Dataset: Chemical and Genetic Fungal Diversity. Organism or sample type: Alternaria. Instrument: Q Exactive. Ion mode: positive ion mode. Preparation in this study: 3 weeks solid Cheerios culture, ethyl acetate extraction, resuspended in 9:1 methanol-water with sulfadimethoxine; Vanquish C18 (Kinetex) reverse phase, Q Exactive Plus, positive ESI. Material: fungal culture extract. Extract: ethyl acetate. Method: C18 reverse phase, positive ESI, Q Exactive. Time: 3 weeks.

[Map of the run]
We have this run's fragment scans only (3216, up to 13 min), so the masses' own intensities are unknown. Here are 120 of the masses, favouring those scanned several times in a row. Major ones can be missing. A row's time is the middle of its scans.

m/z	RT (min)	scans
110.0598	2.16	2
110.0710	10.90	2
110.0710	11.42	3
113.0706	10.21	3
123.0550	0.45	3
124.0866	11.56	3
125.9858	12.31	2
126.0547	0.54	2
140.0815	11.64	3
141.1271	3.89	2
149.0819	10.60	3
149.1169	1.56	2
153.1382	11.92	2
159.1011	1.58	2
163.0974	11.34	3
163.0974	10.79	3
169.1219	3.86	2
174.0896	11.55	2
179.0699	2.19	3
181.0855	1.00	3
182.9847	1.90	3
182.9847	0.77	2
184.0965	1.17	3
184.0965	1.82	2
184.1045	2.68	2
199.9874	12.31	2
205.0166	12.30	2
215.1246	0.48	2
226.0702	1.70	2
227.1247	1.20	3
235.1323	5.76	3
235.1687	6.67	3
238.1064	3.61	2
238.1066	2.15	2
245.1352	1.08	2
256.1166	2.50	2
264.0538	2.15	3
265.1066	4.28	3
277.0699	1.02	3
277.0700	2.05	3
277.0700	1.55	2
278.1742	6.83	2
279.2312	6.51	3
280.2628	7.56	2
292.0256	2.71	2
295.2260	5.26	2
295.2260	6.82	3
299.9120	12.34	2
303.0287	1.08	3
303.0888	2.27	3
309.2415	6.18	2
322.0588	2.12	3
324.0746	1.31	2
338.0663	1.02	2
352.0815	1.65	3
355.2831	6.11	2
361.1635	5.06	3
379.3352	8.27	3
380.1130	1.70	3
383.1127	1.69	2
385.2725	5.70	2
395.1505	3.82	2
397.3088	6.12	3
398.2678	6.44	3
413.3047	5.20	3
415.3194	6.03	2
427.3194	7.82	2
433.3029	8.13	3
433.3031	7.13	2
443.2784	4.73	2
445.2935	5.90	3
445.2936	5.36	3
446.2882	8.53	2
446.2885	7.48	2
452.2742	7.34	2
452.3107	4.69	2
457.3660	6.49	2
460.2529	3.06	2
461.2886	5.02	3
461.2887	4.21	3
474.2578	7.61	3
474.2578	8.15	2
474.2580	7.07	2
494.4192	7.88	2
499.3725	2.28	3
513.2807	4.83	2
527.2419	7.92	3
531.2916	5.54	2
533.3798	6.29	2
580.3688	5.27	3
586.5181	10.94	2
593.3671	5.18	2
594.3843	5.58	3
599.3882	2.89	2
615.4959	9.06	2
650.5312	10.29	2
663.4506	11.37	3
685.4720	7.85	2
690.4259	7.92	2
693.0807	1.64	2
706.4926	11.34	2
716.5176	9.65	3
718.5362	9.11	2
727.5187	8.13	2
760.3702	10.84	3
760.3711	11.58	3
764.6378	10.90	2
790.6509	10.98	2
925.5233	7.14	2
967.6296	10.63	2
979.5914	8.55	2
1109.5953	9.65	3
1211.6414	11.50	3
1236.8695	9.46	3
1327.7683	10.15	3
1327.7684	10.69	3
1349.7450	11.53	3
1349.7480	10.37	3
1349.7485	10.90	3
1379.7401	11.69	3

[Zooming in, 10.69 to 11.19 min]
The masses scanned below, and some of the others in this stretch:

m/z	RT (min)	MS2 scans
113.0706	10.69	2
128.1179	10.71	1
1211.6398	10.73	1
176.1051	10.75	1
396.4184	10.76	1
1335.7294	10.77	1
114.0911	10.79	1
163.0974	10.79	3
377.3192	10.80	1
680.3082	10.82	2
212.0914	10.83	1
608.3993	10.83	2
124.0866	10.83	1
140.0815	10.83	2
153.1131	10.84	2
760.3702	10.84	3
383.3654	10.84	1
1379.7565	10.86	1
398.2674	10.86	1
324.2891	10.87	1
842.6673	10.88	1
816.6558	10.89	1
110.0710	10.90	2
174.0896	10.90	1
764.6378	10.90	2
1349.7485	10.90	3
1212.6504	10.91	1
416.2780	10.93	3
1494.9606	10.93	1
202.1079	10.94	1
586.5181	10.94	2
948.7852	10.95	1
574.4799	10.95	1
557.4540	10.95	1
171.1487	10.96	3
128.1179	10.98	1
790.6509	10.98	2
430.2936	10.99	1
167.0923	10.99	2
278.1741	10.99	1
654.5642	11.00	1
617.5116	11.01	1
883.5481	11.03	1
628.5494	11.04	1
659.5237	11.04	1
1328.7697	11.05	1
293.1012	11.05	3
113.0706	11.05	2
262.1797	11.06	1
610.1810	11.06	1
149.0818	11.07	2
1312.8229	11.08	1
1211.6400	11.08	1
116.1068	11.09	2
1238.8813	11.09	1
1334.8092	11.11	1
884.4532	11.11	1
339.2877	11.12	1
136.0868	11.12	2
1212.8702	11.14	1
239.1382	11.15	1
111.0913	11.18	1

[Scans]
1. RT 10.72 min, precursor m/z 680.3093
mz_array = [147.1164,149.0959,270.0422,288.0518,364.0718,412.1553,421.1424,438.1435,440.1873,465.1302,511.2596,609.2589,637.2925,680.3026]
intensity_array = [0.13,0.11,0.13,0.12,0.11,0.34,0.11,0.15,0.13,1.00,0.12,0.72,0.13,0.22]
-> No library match. Formula: undetermined. By mass alone: 149.0959 C10H13O+, 147.1164 C11H15+.

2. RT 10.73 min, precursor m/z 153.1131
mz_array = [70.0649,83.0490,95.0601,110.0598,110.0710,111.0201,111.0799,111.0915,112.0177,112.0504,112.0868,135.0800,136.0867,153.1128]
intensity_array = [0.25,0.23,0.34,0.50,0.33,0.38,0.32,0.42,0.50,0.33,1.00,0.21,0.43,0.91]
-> The ion is C7H13N4+.

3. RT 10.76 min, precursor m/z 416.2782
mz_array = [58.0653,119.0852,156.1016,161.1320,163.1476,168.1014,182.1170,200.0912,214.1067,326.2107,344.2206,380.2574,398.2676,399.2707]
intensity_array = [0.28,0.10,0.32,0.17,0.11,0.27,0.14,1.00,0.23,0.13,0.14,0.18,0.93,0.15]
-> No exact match. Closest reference: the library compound, CCC(C)c1c(O)c(C(=O)C2C3C(C)CC(C)CC3C=CC2C2(C)OC2C)c(O)n1C ([M+H]+ 430.2952), shifted by -14.0157 (-CH2). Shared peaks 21, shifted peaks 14. Likely C25H37NO4, observed as [M+H]+. Likely change: one CH2 fewer (demethylated form or lower homolog). The link is tentative.
Peak formulas, by exact mass:
  119.0852: C9H11+
  156.1016: C8H14NO2+
  161.1320: C12H17+
  163.1476: C12H19+
  168.1014: C9H14NO2+
  182.1170: C10H16NO2+
  200.0912: C9H14NO4+
  214.1067: C10H16NO4+
  326.2107: C21H28NO2+ loss of C4H10O2
  344.2206: C21H30NO3+ loss of C4H8O
  380.2574: C25H34NO2+ loss of 2 H2O
  398.2676: C25H36NO3+ loss of H2O

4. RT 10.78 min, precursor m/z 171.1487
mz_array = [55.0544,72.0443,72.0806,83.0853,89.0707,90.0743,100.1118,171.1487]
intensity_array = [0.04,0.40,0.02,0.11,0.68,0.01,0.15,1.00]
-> Likely formula C9H18N2O ([M+H]+, ion C9H19N2O+). Confidence 0.92.
Peak formulas, by exact mass:
  55.0544: C4H7+
  72.0443: C3H6NO+ loss of C6H13N
  83.0853: C6H11+ loss of C3H8N2O
  89.0707: C3H9N2O+ loss of C6H10
  100.1118: C6H14N+ loss of C3H5NO
  171.1487: precursor

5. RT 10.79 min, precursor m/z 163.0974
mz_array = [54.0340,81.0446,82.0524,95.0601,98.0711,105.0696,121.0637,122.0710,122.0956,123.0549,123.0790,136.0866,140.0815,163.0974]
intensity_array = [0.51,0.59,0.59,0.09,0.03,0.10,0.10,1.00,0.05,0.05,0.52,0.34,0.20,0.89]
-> The ion is C8H11N4+. Confidence 1.00.
Peak formulas, by exact mass:
  54.0340: C3H4N+
  81.0446: C4H5N2+ loss of C4H6N2
  95.0601: C5H7N2+ loss of C3H4N2
  121.0637: C6H7N3+•
  122.0710: C6H8N3+ loss of C2H3N
  123.0790: C6H9N3+•
  136.0866: C7H10N3+ loss of HCN
  163.0974: precursor

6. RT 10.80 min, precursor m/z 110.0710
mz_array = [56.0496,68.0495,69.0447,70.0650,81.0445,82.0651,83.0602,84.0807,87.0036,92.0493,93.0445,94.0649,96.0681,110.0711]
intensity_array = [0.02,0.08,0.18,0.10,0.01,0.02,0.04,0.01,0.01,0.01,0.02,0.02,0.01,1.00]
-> The ion is C5H8N3+. Confidence 1.00.
Peak formulas, by exact mass:
  56.0496: C3H6N+ loss of C2H2N2
  68.0495: C4H6N+ loss of CH2N2
  69.0447: C3H5N2+ loss of C2H3N
  70.0650: C4H8N+ loss of CN2
  81.0445: C4H5N2+ loss of CH3N
  83.0602: C4H7N2+ loss of HCN
  93.0445: C5H5N2+ loss of NH3
  110.0711: precursor

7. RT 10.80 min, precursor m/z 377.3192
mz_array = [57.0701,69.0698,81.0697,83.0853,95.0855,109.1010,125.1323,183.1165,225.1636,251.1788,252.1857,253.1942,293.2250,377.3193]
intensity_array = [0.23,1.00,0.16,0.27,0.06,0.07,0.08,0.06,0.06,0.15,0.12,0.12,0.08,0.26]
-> The ion is C28H41+. Confidence 1.00. Likely class: Steroids and steroid derivatives.
Peak formulas, by exact mass:
  57.0701: C4H9+
  69.0698: C5H9+
  81.0697: C6H9+
  83.0853: C6H11+
  95.0855: C7H11+
  109.1010: C8H13+
  125.1323: C9H17+
  183.1165: C14H15+
  225.1636: C17H21+
  251.1788: C19H23+
  252.1857: C19H24+•
  253.1942: C19H25+
  293.2250: C22H29+ loss of C6H12
  377.3193: precursor

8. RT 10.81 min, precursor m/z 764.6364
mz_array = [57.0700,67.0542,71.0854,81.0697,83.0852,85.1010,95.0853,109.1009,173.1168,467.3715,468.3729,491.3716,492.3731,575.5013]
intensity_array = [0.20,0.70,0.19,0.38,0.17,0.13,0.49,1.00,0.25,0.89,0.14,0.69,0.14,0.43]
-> Best ion formula, uncertain: C46H86NO7+.
Peak formulas, by exact mass:
  57.0700: C4H9+
  67.0542: C5H7+
  71.0854: C5H11+
  81.0697: C6H9+
  83.0852: C6H11+
  85.1010: C6H13+
  95.0853: C7H11+
  109.1009: C8H13+
  173.1168: C9H17O3+
  467.3715: C28H51O5+
  491.3716: C30H51O5+
  575.5013: C37H67O4+

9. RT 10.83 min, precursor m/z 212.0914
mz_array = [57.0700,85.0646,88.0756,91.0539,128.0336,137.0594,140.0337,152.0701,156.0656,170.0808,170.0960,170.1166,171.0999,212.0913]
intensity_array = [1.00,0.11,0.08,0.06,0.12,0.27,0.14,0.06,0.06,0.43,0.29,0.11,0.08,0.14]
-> The ion is C10H14NO4+. Confidence 0.99.
Peak formulas, by exact mass:
  57.0700: C4H9+
  85.0646: C5H9O+
  88.0756: C4H10NO+
  91.0539: C7H7+
  128.0336: C5H6NO3+ loss of C5H8O
  137.0594: C8H9O2+ loss of C2H5NO2
  140.0337: C6H6NO3+ loss of C4H8O
  152.0701: C8H10NO2+ loss of C2H4O2
  156.0656: C7H10NO3+ loss of C3H4O
  170.0808: C8H12NO3+ loss of C2H2O
  212.0913: precursor

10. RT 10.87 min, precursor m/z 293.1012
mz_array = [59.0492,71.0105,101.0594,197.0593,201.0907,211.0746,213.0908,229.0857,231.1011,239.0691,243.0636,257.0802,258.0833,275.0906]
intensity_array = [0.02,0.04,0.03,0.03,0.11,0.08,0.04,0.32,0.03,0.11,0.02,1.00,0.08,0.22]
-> Level 2: Altenuene | C15H16O6 | [M+H]+ | COc1cc(O)c2c(c1)C1=CC(O)C(O)CC1(C)OC2=O. (Benzopyrans).
Peak formulas, by exact mass:
  201.0907: C13H13O2+ loss of C2H4O4
  211.0746: C14H11O2+
  213.0908: C14H13O2+ loss of CH4O4
  229.0857: C14H13O3+ loss of CH2O2 + H2O
  231.1011: C14H15O3+ loss of CH2O3
  239.0691: C15H11O3+ loss of 3 H2O
  257.0802: C15H13O4+ loss of 2 H2O
  275.0906: C15H15O5+ loss of H2O

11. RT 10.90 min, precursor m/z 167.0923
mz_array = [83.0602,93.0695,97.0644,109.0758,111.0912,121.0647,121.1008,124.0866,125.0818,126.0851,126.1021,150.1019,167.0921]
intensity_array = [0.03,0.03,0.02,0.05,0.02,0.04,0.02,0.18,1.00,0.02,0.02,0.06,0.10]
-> Likely formula C7H10N4O ([M+H]+, ion C7H11N4O+). Confidence 0.94. Likely class: Organonitrogen compounds.
Chance of each structure for C7H10N4O [M+H]+:
  CC(=O)Nc1nc(C)nc(C)n1 (in silico): 0.06
  CC(=O)Nc1nnc(C)c(C)n1 (in silico): 0.05
  N-[6-(methylamino)pyrimidin-4-yl]acetamide, CNc1cc(NC(C)=O)ncn1: 0.04
  not listed: 0.85
Peak formulas, by exact mass:
  109.0758: C6H9N2+ loss of CH2N2O
  124.0866: C6H10N3+ loss of HNCO
  125.0818: C5H9N4+ loss of C2H2O
  167.0921: precursor

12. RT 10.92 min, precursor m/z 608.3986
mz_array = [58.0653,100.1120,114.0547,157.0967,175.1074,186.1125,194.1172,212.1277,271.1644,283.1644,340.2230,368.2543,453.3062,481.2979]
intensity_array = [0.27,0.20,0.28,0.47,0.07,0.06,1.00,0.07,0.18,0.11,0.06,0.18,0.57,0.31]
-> Likely formula C31H53N5O7 ([M+H]+, ion C31H54N5O7+). Confidence 0.98. Likely class: Peptidomimetics.
Chance of each structure for C31H53N5O7 [M+H]+:
  CCC(C)C1NC(=O)C2CCCN2C(=O)C(C(C)CC)OC(=O)CCNC(=O)C(C)N(C)C(=O)C(C(C)CC)N(C)C1=O: 0.07
  CCC(C)C1N=C(O)C2CCCN2C(=O)C(CC(C)C)OC(=O)CCN=C(O)C(C)N(C)C(=O)C(C(C)CC)N(C)C1=O: 0.06
  not listed: 0.87
Peak formulas, by exact mass:
  58.0653: C3H8N+
  100.1120: C6H14N+
  114.0547: C5H8NO2+
  157.0967: C7H13N2O2+
  175.1074: C7H15N2O3+
  186.1125: C9H16NO3+
  194.1172: C11H16NO2+
  212.1277: C11H18NO3+
  271.1644: C13H23N2O4+
  283.1644: C14H23N2O4+
  340.2230: C17H30N3O4+
  368.2543: C19H34N3O4+
  453.3062: C23H41N4O5+

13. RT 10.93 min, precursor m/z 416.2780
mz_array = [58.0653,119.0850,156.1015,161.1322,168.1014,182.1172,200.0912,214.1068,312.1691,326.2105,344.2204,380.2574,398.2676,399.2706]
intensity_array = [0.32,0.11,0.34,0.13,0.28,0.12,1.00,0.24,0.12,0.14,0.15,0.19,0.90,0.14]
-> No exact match. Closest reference: a known compound, CCC(C)c1c(O)c(C(=O)C2C3C(C)CC(C)CC3C=CC2C2(C)OC2C)c(O)n1C ([M+H]+ 430.2952), shifted by -14.0157 (-CH2). 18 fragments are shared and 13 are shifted. Ion C25H38NO4+, neutral C25H37NO4. Suggests one CH2 fewer (demethylated form or lower homolog). The formula is firmer than the structure.
Peak formulas, by exact mass:
  119.0850: C9H11+
  156.1015: C8H14NO2+
  161.1322: C12H17+
  168.1014: C9H14NO2+
  182.1172: C10H16NO2+
  200.0912: C9H14NO4+
  214.1068: C10H16NO4+
  326.2105: C21H28NO2+ loss of C4H10O2
  344.2204: C21H30NO3+ loss of C4H8O
  380.2574: C25H34NO2+ loss of 2 H2O
  398.2676: C25H36NO3+ loss of H2O

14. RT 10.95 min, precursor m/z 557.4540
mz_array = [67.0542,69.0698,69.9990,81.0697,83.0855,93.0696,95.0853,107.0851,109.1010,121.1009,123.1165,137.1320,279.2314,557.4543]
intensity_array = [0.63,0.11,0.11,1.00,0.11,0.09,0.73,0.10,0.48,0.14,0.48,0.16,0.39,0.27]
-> The ion is C36H61O4+. Confidence 1.00. Likely class: Fatty Acyls.
Peak formulas, by exact mass:
  67.0542: C5H7+
  69.0698: C5H9+
  81.0697: C6H9+
  83.0855: C6H11+
  93.0696: C7H9+
  95.0853: C7H11+
  107.0851: C8H11+
  109.1010: C8H13+
  121.1009: C9H13+
  123.1165: C9H15+
  137.1320: C10H17+
  279.2314: C18H31O2+
  557.4543: precursor

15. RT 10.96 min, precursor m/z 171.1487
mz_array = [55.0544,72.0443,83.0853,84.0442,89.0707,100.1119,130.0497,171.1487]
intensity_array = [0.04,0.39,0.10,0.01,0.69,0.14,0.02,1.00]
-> Likely formula C9H18N2O ([M+H]+, ion C9H19N2O+). Confidence 0.89.
Chance of each structure for C9H18N2O [M+H]+:
  3-Cyclohexyl-1,1-dimethylurea, CN(C)C(=O)NC1CCCCC1: 0.28
  not listed: 0.72
Peak formulas, by exact mass:
  55.0544: C4H7+
  72.0443: C3H6NO+ loss of C6H13N
  83.0853: C6H11+ loss of C3H8N2O
  89.0707: C3H9N2O+ loss of C6H10
  100.1119: C6H14N+ loss of C3H5NO
  171.1487: precursor

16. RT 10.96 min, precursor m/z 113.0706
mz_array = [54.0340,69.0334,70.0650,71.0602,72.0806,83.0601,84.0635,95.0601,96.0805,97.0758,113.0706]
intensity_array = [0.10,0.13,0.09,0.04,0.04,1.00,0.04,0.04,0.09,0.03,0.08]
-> The ion is C5H9N2O+. Confidence 1.00.
Peak formulas, by exact mass:
  54.0340: C3H4N+ loss of C2H5NO
  69.0334: C4H5O+ loss of CH4N2
  70.0650: C4H8N+ loss of HNCO
  83.0601: C4H7N2+ loss of CH2O
  95.0601: C5H7N2+ loss of H2O
  113.0706: precursor

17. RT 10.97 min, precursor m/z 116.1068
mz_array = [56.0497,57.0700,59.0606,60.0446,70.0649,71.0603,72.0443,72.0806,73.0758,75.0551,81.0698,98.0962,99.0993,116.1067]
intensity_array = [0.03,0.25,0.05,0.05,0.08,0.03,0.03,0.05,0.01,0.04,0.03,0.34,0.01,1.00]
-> The ion is C6H14NO+. Confidence 1.00.
Peak formulas, by exact mass:
  56.0497: C3H6N+ loss of C3H8O
  57.0700: C4H9+ loss of C2H5NO
  60.0446: C2H6NO+ loss of C4H8
  70.0649: C4H8N+ loss of C2H6O
  72.0443: C3H6NO+ loss of C3H8
  72.0806: C4H10N+ loss of C2H4O
  81.0698: C6H9+ loss of H2O + NH3
  98.0962: C6H12N+ loss of H2O
  116.1067: precursor

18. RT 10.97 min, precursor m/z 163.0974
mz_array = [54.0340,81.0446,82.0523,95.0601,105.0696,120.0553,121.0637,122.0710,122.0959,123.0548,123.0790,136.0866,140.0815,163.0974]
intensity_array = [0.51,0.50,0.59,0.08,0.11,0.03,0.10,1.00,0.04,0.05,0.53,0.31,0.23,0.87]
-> The ion is C8H11N4+. Confidence 1.00.
Peak formulas, by exact mass:
  54.0340: C3H4N+
  81.0446: C4H5N2+ loss of C4H6N2
  95.0601: C5H7N2+ loss of C3H4N2
  121.0637: C6H7N3+•
  122.0710: C6H8N3+ loss of C2H3N
  123.0790: C6H9N3+•
  136.0866: C7H10N3+ loss of HCN
  163.0974: precursor

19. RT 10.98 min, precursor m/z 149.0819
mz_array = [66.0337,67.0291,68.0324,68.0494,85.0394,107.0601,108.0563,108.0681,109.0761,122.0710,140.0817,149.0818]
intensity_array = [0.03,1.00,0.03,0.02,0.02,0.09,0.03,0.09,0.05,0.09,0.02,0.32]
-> The ion is C7H9N4+. Confidence 1.00.
Peak formulas, by exact mass:
  67.0291: C3H3N2+ loss of C4H6N2
  107.0601: C6H7N2+ loss of CH2N2
  109.0761: C6H9N2+ loss of CN2
  122.0710: C6H8N3+ loss of HCN
  149.0818: precursor

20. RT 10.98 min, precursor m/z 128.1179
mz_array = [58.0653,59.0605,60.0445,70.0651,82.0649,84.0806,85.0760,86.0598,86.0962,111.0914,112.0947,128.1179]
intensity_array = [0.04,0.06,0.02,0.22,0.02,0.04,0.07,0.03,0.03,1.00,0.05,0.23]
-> The ion is C6H14N3+. Confidence 1.00.
Chance of each structure for C6H13N3 [M+H]+:
  (2-methyl-1,4,5,6-tetrahydropyrimidin-6-yl)methanamine, CC1=NCCC(CN)N1: 0.12
  3-(3-aminopropylamino)propanenitrile, N#CCCNCCCN: 0.06
  not listed: 0.82
Peak formulas, by exact mass:
  58.0653: C3H8N+ loss of C3H6N2
  59.0605: C2H7N2+ loss of C4H7N
  70.0651: C4H8N+ loss of C2H6N2
  84.0806: C5H10N+ loss of CH4N2
  85.0760: C4H9N2+ loss of C2H5N
  111.0914: C6H11N2+ loss of NH3
  128.1179: precursor

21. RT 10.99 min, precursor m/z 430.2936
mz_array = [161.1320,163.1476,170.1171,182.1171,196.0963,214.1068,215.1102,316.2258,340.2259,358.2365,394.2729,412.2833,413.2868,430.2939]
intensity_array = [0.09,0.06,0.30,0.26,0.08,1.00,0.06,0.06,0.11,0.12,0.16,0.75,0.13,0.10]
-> [M+H]+ of C26H39NO4; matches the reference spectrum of CCC(C)c1c(O)c(C(=O)C2C3C(C)CC(C)CC3C=CC2C2(C)OC2C)c(O)n1C. Stereochemistry is not determined.
Peak formulas, by exact mass:
  161.1320: C12H17+
  163.1476: C12H19+
  170.1171: C9H16NO2+
  182.1171: C10H16NO2+
  196.0963: C10H14NO3+
  214.1068: C10H16NO4+
  316.2258: C20H30NO2+
  340.2259: C22H30NO2+ loss of C4H10O2
  358.2365: C22H32NO3+ loss of C4H8O
  394.2729: C26H36NO2+ loss of 2 H2O
  412.2833: C26H38NO3+ loss of H2O
  430.2939: precursor

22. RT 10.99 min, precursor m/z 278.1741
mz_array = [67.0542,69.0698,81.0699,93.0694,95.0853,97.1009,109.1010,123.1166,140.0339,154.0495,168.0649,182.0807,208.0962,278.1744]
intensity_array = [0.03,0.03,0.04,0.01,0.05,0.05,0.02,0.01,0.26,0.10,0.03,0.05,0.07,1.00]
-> Likely formula C16H23NO3 ([M+H]+, ion C16H24NO3+). Confidence 0.91.
Chance of each structure for C16H23NO3 [M+H]+:
  Cordypyridone B, C=CC1(C)CC(C)CC(C)C1c1c(O)ccn(O)c1=O: 0.33
  CC1CC(C)C2c3c(ccn(O)c3=O)OC(C)C2(C)C1: 0.16
  C=CCC1CC(C)CC(C)C1c1c(O)ccn(O)c1=O: 0.12
  Hypocrellutin A, CC1CC(C)C2c3c(ccn(O)c3=O)OC(C)(C1)C2C: 0.10
  not listed: 0.29
Peak formulas, by exact mass:
  67.0542: C5H7+
  69.0698: C5H9+
  81.0699: C6H9+
  93.0694: C7H9+
  95.0853: C7H11+
  97.1009: C7H13+
  109.1010: C8H13+
  123.1166: C9H15+
  140.0339: C6H6NO3+
  154.0495: C7H8NO3+
  168.0649: C8H10NO3+
  182.0807: C9H12NO3+ loss of C7H12
  208.0962: C11H14NO3+ loss of C5H10
  278.1744: precursor

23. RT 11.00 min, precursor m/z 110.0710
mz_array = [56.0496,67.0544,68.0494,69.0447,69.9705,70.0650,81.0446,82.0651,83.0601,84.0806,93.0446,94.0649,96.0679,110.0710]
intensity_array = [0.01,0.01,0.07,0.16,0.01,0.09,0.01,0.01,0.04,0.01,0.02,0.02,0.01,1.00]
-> The ion is C5H8N3+. Confidence 1.00.
Peak formulas, by exact mass:
  56.0496: C3H6N+ loss of C2H2N2
  68.0494: C4H6N+ loss of CH2N2
  69.0447: C3H5N2+ loss of C2H3N
  70.0650: C4H8N+ loss of CN2
  81.0446: C4H5N2+ loss of CH3N
  83.0601: C4H7N2+ loss of HCN
  93.0446: C5H5N2+ loss of NH3
  110.0710: precursor

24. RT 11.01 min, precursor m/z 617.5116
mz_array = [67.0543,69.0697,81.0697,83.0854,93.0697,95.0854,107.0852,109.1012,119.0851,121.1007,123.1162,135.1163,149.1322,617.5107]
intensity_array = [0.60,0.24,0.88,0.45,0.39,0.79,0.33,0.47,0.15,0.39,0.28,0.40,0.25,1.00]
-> Best ion formula, uncertain: C39H69O5+. Confidence 0.70.
Peak formulas, by exact mass:
  67.0543: C5H7+
  69.0697: C5H9+
  81.0697: C6H9+
  83.0854: C6H11+
  93.0697: C7H9+
  95.0854: C7H11+
  107.0852: C8H11+
  109.1012: C8H13+
  119.0851: C9H11+
  121.1007: C9H13+
  123.1162: C9H15+
  135.1163: C10H15+
  149.1322: C11H17+
  617.5107: precursor

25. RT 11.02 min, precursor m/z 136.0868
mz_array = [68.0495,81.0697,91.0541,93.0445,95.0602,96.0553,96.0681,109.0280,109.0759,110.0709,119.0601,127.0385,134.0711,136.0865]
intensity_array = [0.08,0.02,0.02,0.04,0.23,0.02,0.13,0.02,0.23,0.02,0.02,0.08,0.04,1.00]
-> The ion is C7H10N3+. Confidence 1.00.
Peak formulas, by exact mass:
  68.0495: C4H6N+ loss of C3H4N2
  81.0697: C6H9+ loss of CHN3
  93.0445: C5H5N2+ loss of C2H5N
  95.0602: C5H7N2+ loss of C2H3N
  96.0553: C4H6N3+ loss of C3H4
  109.0759: C6H9N2+ loss of HCN
  110.0709: C5H8N3+ loss of C2H2
  119.0601: C7H7N2+ loss of NH3
  136.0865: precursor

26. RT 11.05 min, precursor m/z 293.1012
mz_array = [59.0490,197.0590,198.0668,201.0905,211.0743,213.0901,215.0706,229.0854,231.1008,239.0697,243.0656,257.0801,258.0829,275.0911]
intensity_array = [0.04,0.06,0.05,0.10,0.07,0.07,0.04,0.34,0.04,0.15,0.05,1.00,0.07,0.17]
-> Neutral formula C15H16O6 ([M+H]+); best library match Altenuene, SMILES COc1cc(O)c2c(c1)C1=CC(O)C(O)CC1(C)OC2=O. Stereochemistry is not determined. Belongs to Organoheterocyclic compounds > Benzopyrans.
Peak formulas, by exact mass:
  197.0590: C13H9O2+
  201.0905: C13H13O2+ loss of C2H4O4
  211.0743: C14H11O2+
  213.0901: C14H13O2+ loss of CH4O4
  215.0706: C13H11O3+ loss of C2H6O3
  229.0854: C14H13O3+ loss of CH2O2 + H2O
  231.1008: C14H15O3+ loss of CH2O3
  239.0697: C15H11O3+ loss of 3 H2O
  257.0801: C15H13O4+ loss of 2 H2O
  275.0911: C15H15O5+ loss of H2O

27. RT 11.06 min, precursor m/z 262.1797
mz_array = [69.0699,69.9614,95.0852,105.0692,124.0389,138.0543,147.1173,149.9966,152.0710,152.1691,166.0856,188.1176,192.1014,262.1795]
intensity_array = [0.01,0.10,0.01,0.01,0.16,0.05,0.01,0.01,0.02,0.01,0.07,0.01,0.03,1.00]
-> Likely formula C16H23NO2 ([M+H]+, ion C16H24NO2+). Confidence 0.87.
Chance of each structure for C16H23NO2 [M+H]+:
  C=CC1(C)CC(C)CC(C)C1c1c(O)cc[nH]c1=O: 0.16
  deoxy-PF1140, CC1CC(C)C2c3c(ccnc3O)OC(C)C2(C)C1: 0.16
  Hypocrellutin B, CC1CC(C)C2c3c(cc[nH]c3=O)OC(C)(C1)C2C: 0.05
  CC=C(C)CC(C)CC(C)=Cc1c(O)cc[nH]c1=O: 0.05
  not listed: 0.58
Peak formulas, by exact mass:
  69.0699: C5H9+
  95.0852: C7H11+
  105.0692: C8H9+
  124.0389: C6H6NO2+
  138.0543: C7H8NO2+
  147.1173: C11H15+
  152.0710: C8H10NO2+
  166.0856: C9H12NO2+ loss of C7H12
  192.1014: C11H14NO2+ loss of C5H10
  262.1795: precursor

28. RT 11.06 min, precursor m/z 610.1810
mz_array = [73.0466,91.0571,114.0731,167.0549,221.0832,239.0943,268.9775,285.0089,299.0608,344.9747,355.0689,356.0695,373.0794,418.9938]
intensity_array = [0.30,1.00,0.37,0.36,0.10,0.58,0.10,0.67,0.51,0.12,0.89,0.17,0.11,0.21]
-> Likely siloxane background ion. Confidence 0.95.

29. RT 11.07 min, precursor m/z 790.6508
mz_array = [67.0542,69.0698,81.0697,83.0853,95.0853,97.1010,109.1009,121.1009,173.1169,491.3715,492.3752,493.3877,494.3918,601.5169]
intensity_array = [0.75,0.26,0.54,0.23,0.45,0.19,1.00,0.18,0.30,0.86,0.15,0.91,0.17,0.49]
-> Likely formula C48H84O7 ([M+NH4]+, ion C48H88NO7+). Confidence 0.96. Likely class: Glycerolipids.
Peak formulas, by exact mass:
  67.0542: C5H7+
  69.0698: C5H9+
  81.0697: C6H9+
  83.0853: C6H11+
  95.0853: C7H11+
  97.1010: C7H13+
  109.1009: C8H13+
  121.1009: C9H13+
  173.1169: C9H17O3+
  491.3715: C30H51O5+
  493.3877: C30H53O5+
  601.5169: C39H69O4+

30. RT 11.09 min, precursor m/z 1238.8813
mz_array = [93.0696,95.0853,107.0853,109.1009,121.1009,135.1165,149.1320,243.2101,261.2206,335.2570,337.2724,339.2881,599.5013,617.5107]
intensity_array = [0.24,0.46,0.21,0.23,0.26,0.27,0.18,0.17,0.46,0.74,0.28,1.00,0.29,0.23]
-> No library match. Formula: undetermined. By mass alone: 149.1320 C11H17+, 135.1165 C10H15+, 121.1009 C9H13+, 109.1009 C8H13+, 107.0853 C8H11+, 95.0853 C7H11+, 93.0696 C7H9+.

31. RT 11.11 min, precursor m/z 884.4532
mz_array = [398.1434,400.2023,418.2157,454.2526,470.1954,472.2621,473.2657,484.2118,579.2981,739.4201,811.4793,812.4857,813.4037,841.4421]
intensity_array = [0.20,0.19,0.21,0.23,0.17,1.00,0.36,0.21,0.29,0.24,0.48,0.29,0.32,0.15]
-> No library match. Formula: undetermined.

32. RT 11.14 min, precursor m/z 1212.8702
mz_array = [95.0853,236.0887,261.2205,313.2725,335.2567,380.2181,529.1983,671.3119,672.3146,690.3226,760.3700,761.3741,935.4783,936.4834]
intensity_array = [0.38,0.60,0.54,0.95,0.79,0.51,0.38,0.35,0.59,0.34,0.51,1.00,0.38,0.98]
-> Best ion formula, uncertain: C64H126NO17S+. A better scan would help confirm this.

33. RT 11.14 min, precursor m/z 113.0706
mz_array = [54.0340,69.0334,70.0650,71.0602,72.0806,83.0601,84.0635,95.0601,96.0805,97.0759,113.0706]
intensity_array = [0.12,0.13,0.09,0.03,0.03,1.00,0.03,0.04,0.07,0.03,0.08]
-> The ion is C5H9N2O+. Confidence 1.00.
Peak formulas, by exact mass:
  54.0340: C3H4N+ loss of C2H5NO
  69.0334: C4H5O+ loss of CH4N2
  70.0650: C4H8N+ loss of HNCO
  83.0601: C4H7N2+ loss of CH2O
  95.0601: C5H7N2+ loss of H2O
  113.0706: precursor

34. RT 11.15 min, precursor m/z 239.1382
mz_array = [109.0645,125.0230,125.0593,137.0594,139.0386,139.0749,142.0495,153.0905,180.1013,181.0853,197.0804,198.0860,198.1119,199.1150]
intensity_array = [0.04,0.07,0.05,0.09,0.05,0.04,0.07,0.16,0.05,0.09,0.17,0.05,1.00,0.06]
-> Best ion formula, uncertain: C12H19N2O3+. Confidence 0.87.
Peak formulas, by exact mass:
  125.0230: C6H5O3+
  125.0593: C7H9O2+
  137.0594: C8H9O2+
  139.0386: C7H7O3+
  139.0749: C8H11O2+
  142.0495: C6H8NO3+ loss of C6H11N
  153.0905: C9H13O2+ loss of C3H6N2O
  180.1013: C10H14NO2+ loss of C2H5NO
  181.0853: C10H13O3+ loss of C2H6N2
  198.1119: C10H16NO3+ loss of C2H3N

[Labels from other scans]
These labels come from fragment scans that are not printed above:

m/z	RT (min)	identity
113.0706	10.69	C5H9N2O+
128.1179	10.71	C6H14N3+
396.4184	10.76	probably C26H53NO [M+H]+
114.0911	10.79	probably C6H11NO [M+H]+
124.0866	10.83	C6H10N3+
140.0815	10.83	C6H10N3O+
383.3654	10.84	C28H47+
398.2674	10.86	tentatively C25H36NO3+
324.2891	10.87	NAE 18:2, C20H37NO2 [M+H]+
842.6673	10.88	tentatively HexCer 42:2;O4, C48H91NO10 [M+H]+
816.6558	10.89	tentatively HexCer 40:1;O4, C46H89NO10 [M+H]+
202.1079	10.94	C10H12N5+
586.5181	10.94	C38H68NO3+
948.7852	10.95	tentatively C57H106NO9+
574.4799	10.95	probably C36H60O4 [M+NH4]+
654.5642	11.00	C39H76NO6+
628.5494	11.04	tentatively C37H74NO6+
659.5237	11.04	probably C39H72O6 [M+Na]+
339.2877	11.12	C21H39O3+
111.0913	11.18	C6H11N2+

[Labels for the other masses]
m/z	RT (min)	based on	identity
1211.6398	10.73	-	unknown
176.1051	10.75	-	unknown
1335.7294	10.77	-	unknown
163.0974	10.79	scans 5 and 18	C8H11N4+
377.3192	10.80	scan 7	C28H41+
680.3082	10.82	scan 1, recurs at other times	unknown (perhaps background, or a peak's tail)
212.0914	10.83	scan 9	C10H14NO4+
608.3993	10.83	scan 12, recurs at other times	probably C31H53N5O7 [M+H]+ (perhaps background, or a peak's tail)
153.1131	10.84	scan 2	probably C7H13N4+
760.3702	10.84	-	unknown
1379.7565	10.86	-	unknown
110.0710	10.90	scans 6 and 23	C5H8N3+
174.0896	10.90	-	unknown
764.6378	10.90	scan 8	tentatively C46H86NO7+
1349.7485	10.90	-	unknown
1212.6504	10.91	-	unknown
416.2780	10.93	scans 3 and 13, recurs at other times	probably C25H37NO4 [M+H]+ (perhaps background, or a peak's tail)
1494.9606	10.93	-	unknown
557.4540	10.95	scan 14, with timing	probably [M+H]+ of the molecule that gives 574.4799 (C36H60O4)
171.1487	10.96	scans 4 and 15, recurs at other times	probably C9H18N2O [M+H]+ (perhaps background, or a peak's tail)
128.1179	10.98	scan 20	C6H14N3+
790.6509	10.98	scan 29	probably C48H84O7 [M+NH4]+
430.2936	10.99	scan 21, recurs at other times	putatively CCC(C)c1c(O)c(C(=O)C2C3C(C)CC(C)CC3C=CC2C2(C)OC2C)c(O)n1C, C26H39NO4 [M+H]+ (perhaps background, or a peak's tail)
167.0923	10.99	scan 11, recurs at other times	probably C7H10N4O [M+H]+ (perhaps background, or a peak's tail)
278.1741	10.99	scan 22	probably C16H23NO3 [M+H]+
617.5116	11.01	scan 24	tentatively C39H69O5+
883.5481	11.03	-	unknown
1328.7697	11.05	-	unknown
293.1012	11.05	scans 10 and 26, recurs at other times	putatively Altenuene, C15H16O6 [M+H]+ (perhaps background, or a peak's tail)
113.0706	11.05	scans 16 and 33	C5H9N2O+
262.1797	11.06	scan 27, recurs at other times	probably C16H23NO2 [M+H]+ (perhaps background, or a peak's tail)
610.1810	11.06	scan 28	probably a siloxane background ion
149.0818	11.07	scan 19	C7H9N4+
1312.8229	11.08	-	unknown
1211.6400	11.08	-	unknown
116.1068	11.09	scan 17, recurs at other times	C6H14NO+ (perhaps background, or a peak's tail)
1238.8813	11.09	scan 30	unknown
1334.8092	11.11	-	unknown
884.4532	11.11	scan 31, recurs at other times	unknown (perhaps background, or a peak's tail)
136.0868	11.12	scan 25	C7H10N3+
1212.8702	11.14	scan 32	tentatively C64H126NO17S+
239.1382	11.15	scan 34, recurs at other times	tentatively C12H19N2O3+ (perhaps background, or a peak's tail)

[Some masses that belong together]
- At 10.95 min, 2 masses probably come from one molecule, C36H60O4: 574.4799 [M+NH4]+ and 557.4540 [M+H]+.